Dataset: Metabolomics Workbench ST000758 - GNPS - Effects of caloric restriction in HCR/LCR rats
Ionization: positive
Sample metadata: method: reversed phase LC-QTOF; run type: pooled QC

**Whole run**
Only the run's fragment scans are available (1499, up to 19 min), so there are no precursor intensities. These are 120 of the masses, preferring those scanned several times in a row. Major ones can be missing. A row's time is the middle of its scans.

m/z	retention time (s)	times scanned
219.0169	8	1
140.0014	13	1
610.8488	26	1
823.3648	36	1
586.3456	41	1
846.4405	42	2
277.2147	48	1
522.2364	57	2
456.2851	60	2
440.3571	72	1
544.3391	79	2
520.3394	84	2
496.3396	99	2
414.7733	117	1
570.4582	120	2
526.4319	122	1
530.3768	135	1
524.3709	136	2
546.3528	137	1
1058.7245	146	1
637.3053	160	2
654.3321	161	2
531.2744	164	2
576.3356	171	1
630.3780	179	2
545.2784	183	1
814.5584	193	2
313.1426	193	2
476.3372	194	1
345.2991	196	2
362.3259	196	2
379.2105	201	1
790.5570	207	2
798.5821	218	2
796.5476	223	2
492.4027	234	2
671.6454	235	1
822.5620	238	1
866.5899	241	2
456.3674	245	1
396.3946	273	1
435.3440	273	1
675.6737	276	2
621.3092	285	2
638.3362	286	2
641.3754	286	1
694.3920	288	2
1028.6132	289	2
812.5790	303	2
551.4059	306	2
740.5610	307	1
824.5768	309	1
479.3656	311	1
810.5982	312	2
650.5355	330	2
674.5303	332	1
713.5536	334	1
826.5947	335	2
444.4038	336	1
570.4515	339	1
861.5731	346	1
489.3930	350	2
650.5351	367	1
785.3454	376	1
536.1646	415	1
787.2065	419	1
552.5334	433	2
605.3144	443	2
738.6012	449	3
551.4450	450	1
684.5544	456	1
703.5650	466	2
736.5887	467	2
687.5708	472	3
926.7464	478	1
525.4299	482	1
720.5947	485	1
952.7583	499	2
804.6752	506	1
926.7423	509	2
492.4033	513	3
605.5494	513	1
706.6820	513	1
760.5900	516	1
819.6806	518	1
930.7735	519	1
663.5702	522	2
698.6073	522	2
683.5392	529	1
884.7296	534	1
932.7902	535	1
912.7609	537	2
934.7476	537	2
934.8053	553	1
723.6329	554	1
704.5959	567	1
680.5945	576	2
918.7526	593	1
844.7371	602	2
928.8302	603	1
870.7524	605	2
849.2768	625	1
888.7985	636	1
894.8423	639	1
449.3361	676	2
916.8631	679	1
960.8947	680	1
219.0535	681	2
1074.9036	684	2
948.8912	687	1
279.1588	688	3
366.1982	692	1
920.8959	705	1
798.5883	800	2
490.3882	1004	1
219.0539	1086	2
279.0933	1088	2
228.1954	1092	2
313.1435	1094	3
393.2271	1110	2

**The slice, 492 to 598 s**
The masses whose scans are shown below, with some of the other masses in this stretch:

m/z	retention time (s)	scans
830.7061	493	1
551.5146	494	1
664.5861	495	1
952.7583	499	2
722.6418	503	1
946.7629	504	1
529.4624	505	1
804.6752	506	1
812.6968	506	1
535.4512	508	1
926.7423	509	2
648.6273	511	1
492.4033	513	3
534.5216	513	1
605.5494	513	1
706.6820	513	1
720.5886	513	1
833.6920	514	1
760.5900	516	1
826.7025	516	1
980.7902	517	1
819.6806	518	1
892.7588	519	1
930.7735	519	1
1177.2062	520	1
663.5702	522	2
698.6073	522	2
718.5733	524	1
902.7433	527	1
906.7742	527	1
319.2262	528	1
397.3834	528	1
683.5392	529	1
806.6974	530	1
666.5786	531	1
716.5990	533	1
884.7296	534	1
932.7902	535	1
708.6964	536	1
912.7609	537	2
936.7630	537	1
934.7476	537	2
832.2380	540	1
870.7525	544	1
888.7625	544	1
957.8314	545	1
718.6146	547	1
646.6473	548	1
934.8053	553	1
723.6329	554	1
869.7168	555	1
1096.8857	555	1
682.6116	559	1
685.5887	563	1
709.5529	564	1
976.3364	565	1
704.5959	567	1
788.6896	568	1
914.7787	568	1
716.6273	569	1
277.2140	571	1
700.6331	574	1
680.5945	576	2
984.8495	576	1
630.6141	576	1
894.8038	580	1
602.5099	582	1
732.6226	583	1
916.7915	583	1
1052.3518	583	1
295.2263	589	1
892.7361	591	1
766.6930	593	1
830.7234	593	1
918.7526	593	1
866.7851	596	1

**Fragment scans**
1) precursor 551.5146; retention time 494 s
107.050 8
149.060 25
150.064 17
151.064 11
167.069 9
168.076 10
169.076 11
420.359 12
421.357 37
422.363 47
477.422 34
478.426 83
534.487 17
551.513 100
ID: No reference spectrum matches. Candidate ion formulas, none certain: C34H67N2O3+ 0.76. Top candidate: [M+H]+ of C34H66N2O3. Under C34H67N2O3+: fragment formulas: 534.487 C34H64NO3+, 478.426 C30H56NO3+, 422.363 C26H48NO3+, 149.060 C9H9O2+, 107.050 C7H7O+.

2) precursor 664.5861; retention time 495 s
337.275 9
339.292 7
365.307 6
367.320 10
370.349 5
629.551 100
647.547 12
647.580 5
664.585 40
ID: Tentative composition C41H78NO5+.
Peak assignments:
337.275 C21H37O3+
365.307 C23H41O3+
367.320 C23H43O3+
629.551 C41H73O4+ loss of H2O + NH3
664.585 precursor

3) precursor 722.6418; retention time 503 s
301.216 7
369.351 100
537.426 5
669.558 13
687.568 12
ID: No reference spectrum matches. Candidate ion formulas, none certain: C48H84NO3+ 0.65. Top candidate: [M+NH4]+ of C48H80O3. Under C48H84NO3+: assigned product ions: 369.351 C27H45+, 301.216 C20H29O2+.

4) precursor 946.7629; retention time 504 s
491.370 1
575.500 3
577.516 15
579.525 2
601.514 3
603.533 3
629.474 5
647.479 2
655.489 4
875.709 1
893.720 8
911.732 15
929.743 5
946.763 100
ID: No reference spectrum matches. No formula scored well. Precursor loses NH3 to 929.743, H2O + NH3 to 911.732.

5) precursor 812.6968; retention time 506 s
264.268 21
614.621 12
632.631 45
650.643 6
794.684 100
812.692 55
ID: [M+H]+ of C48H93NO8. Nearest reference: HexCer 18:1;O2/24:0; the fit is partial.
Peak assignments:
264.268 C18H34N+
632.631 C42H82NO2+ loss of C6H12O6
794.684 C48H92NO7+ loss of H2O
812.692 precursor

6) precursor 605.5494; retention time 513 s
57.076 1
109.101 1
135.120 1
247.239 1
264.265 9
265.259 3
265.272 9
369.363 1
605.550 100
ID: Tentative composition C39H73O4+. Another ion of the same compound would help confirm this.

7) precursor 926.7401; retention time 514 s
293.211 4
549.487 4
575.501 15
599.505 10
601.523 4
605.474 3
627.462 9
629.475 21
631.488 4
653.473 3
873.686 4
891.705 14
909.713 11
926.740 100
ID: The ion is C55H101NNaO8+. Another ion of the same compound would help confirm this.
Peak assignments:
601.523 C39H69O4+
605.474 C35H66NaO6+
627.462 C37H64NaO6+
631.488 C37H68NaO6+
653.473 C39H66NaO6+
909.713 C55H98NaO8+ loss of NH3
926.740 precursor

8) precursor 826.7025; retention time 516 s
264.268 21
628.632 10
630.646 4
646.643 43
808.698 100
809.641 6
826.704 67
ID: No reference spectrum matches. No formula scored well. Precursor loses H2O to 808.698, C6H12O6 to 646.643.

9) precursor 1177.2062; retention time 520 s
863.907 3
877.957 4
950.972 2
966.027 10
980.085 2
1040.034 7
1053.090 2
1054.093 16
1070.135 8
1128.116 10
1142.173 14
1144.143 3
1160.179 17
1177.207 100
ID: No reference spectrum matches. No formula scored well. Precursor loses NH3 to 1160.179, H2O + NH3 to 1142.173.

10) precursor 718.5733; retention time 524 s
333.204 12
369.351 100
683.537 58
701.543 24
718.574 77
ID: The ion is C45H77NNaO4+. Another ion of the same compound would help confirm this.
Peak assignments:
333.204 C18H30NaO4+
718.574 precursor

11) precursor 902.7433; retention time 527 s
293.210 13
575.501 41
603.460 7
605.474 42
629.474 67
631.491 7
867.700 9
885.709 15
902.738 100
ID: Precursor ion composition C55H100NO8+; no structure assigned.
Peak assignments:
293.210 C18H29O3+
575.501 C37H67O4+
603.460 C37H63O6+
605.474 C37H65O6+
629.474 C39H65O6+
631.491 C39H67O6+
902.738 precursor

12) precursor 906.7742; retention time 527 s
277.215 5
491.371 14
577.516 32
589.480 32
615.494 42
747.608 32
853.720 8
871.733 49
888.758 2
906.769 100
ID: Precursor ion composition C55H104NO8+; no structure assigned.
Peak assignments:
277.215 C18H29O2+
577.516 C37H69O4+
589.480 C37H65O5+
906.769 precursor

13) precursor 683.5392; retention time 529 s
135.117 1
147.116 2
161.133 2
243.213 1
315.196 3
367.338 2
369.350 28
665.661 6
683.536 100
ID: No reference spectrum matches. No formula scored well. Fragments with one fitting formula: 161.133 C12H17+, 147.116 C11H15+.

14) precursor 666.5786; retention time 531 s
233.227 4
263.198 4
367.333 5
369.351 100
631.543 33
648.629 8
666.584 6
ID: Likely formula C44H72O3 ([M+NH4]+, ion C44H76NO3+). Class: Steroids and steroid derivatives.
Possible structures for C44H72O3 [M+NH4]+ (probability):
CCCCCc1ccc(CCCCCCCC(=O)OC2CCC3(C)C(=CCC4C3CCC3(C)C(C(C)CCCC(C)C)CCC43)C2)o1: 0.11
CCCCCc1cc(C)c(CCCCCCC(=O)OC2CCC3(C)C(=CCC4C3CCC3(C)C(C(C)CCCC(C)C)CCC43)C2)o1: 0.05
CCCc1cc(C)c(CCCCCCCCC(=O)OC2CCC3(C)C(=CCC4C3CCC3(C)C(C(C)CCCC(C)C)CCC43)C2)o1: 0.05
CCCCCCCc1cc(C)c(CCCCC(=O)OC2CCC3(C)C(=CCC4C3CCC3(C)C(C(C)CCCC(C)C)CCC43)C2)o1: 0.05
something else: 0.74
Peak assignments:
233.227 C17H29+
369.351 C27H45+
631.543 C44H71O2+ loss of H2O + NH3
666.584 precursor

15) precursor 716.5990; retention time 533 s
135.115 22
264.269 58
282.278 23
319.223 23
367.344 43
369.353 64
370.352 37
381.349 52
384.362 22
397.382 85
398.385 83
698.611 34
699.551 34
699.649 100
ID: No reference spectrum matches. No formula scored well.

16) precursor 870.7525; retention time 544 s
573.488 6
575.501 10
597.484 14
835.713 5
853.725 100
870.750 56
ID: Likely formula C55H96O6 ([M+NH4]+, ion C55H100NO6+). Class: Glycerolipids.
Peak assignments:
573.488 C37H65O4+
575.501 C37H67O4+
835.713 C55H95O5+ loss of H2O + NH3
853.725 C55H97O6+ loss of NH3
870.750 precursor

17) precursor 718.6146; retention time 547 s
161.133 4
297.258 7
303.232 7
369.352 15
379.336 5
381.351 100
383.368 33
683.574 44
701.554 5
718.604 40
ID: Likely formula C48H76O3 ([M+NH4]+, ion C48H80NO3+). Class: Steroids and steroid derivatives.
Peak assignments:
161.133 C12H17+
297.258 C22H33+
303.232 C20H31O2+
369.352 C27H45+
379.336 C28H43+
381.351 C28H45+
383.368 C28H47+
683.574 C48H75O2+ loss of H2O + NH3

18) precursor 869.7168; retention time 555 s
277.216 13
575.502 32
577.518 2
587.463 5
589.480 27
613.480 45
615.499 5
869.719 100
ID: Tentative composition C55H97O7+.
Peak assignments:
277.216 C18H29O2+
575.502 C37H67O4+
577.518 C37H69O4+
589.480 C37H65O5+
613.480 C39H65O5+
615.499 C39H67O5+
869.719 precursor

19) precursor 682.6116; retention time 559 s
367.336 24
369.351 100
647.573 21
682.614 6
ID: The ion is C45H80NO3+. Class: Steroids and steroid derivatives.
Peak assignments:
367.336 C27H43+
369.351 C27H45+
647.573 C45H75O2+ loss of H2O + NH3
682.614 precursor

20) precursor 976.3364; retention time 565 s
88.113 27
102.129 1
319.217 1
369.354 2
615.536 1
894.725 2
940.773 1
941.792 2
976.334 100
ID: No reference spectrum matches. No formula scored well. Fragments with one fitting formula: 102.129 C6H16N+, 88.113 C5H14N+.

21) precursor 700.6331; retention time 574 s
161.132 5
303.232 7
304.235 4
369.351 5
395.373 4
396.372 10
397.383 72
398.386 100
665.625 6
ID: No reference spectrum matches. Candidate ion formulas, none certain: C44H82N3O3+ 0.39.

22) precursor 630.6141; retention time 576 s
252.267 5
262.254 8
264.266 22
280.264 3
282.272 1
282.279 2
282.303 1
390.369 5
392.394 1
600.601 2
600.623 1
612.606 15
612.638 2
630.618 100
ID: Lipid: Cer 42:2;O2 (C42H81NO3, [M+H-H2O]+).
Peak assignments:
262.254 C18H32N+
280.264 C18H34NO+
282.279 C18H36NO+
612.606 C42H78NO+ loss of H2O
630.618 precursor

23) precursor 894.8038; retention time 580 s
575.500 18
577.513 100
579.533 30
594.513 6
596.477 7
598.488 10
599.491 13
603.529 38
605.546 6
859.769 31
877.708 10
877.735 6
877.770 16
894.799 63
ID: Tentative composition C55H108NO7+.

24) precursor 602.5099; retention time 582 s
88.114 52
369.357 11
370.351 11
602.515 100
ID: Tentative composition C38H68NO4+. This scan alone may not settle the call.

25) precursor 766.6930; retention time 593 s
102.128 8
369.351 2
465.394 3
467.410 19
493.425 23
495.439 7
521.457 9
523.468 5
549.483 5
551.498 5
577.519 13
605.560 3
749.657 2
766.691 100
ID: The ion is C47H92NO6+. Class: Glycerolipids.
Peak assignments:
369.351 C27H45+
465.394 C29H53O4+
467.410 C29H55O4+
493.425 C31H57O4+
495.439 C31H59O4+
521.457 C33H61O4+
577.519 C37H69O4+ loss of C10H23NO2
766.691 precursor

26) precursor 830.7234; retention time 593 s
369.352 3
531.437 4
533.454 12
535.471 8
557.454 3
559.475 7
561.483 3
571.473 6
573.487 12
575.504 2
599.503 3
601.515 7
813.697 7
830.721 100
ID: [M+NH4]+ of TG 49:4, C52H92O6 (rule-based lipid annotation).
Peak assignments:
369.352 C27H45+
533.454 C34H61O4+
535.471 C34H63O4+
557.454 C36H61O4+
559.475 C36H63O4+
571.473 C37H63O4+
573.487 C37H65O4+
575.504 C37H67O4+
599.503 C39H67O4+
813.697 C52H93O6+ loss of NH3
830.721 precursor

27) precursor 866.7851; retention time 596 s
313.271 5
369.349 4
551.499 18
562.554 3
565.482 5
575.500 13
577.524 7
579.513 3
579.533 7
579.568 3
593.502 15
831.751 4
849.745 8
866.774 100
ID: The ion is C53H104NO7+. This scan alone may not settle the call.

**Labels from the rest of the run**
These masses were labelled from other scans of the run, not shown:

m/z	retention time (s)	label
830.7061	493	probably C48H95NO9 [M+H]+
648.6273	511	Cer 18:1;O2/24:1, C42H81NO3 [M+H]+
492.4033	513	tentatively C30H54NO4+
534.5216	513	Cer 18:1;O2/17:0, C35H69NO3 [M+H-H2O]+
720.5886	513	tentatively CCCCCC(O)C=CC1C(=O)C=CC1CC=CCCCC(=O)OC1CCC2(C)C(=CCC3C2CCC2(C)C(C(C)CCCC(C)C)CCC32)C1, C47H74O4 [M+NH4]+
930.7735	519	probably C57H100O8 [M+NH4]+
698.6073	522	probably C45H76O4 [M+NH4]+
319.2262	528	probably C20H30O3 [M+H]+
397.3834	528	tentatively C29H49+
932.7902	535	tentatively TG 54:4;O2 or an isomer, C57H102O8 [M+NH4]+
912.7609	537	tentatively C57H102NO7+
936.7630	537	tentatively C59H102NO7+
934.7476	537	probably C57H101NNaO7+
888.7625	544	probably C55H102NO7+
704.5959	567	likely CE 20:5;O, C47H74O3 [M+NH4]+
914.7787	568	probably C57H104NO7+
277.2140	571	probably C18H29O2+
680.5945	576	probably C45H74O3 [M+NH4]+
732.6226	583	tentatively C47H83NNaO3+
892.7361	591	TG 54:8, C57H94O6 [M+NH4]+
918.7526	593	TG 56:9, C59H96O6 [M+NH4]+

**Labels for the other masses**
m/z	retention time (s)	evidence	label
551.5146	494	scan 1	not assigned
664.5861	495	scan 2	tentatively C41H78NO5+
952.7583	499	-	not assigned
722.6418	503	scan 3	not assigned
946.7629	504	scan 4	not assigned
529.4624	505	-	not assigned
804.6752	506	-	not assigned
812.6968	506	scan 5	tentatively HexCer 18:1;O2/24:0 or an isomer, C48H93NO8 [M+H]+
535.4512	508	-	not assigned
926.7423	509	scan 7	probably C55H101NNaO8+
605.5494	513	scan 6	tentatively C39H73O4+
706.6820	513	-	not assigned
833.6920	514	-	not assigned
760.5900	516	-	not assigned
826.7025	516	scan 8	not assigned
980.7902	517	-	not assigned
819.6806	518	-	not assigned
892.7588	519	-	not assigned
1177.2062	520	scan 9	not assigned
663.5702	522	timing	probably [M+H-H2O]+ of the molecule that gives 698.6073 (C45H76O4)
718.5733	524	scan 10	probably C45H77NNaO4+
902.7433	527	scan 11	C55H100NO8+
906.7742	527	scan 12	C55H104NO8+
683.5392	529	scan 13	not assigned
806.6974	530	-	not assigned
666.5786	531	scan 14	probably C44H72O3 [M+NH4]+
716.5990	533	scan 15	not assigned
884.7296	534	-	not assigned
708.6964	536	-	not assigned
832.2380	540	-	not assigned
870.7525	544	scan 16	probably C55H96O6 [M+NH4]+
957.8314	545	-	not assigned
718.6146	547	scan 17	probably C48H76O3 [M+NH4]+
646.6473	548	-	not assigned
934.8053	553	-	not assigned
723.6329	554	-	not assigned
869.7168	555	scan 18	tentatively C55H97O7+
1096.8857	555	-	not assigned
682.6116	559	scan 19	C45H80NO3+
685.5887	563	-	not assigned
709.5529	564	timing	probably [M+Na]+ of the molecule that gives 704.5959 (likely CE 20:5;O)
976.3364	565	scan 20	not assigned
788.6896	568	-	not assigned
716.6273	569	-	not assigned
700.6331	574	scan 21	not assigned
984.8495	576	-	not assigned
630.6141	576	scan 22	Cer 42:2;O2, C42H81NO3 [M+H-H2O]+
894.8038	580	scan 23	tentatively C55H108NO7+
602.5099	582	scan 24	tentatively C38H68NO4+
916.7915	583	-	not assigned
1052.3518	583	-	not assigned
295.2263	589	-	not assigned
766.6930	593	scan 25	C47H92NO6+
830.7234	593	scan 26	TG 49:4, C52H92O6 [M+NH4]+
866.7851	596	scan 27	probably C53H104NO7+

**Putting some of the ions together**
- At 522 s, 2 masses probably come from one molecule, C45H76O4: 698.6073 [M+NH4]+ and 663.5702 [M+H-H2O]+.
- At 567 s, 2 masses probably come from one molecule, likely CE 20:5;O (C47H74O3): 704.5959 [M+NH4]+ and 709.5529 [M+Na]+.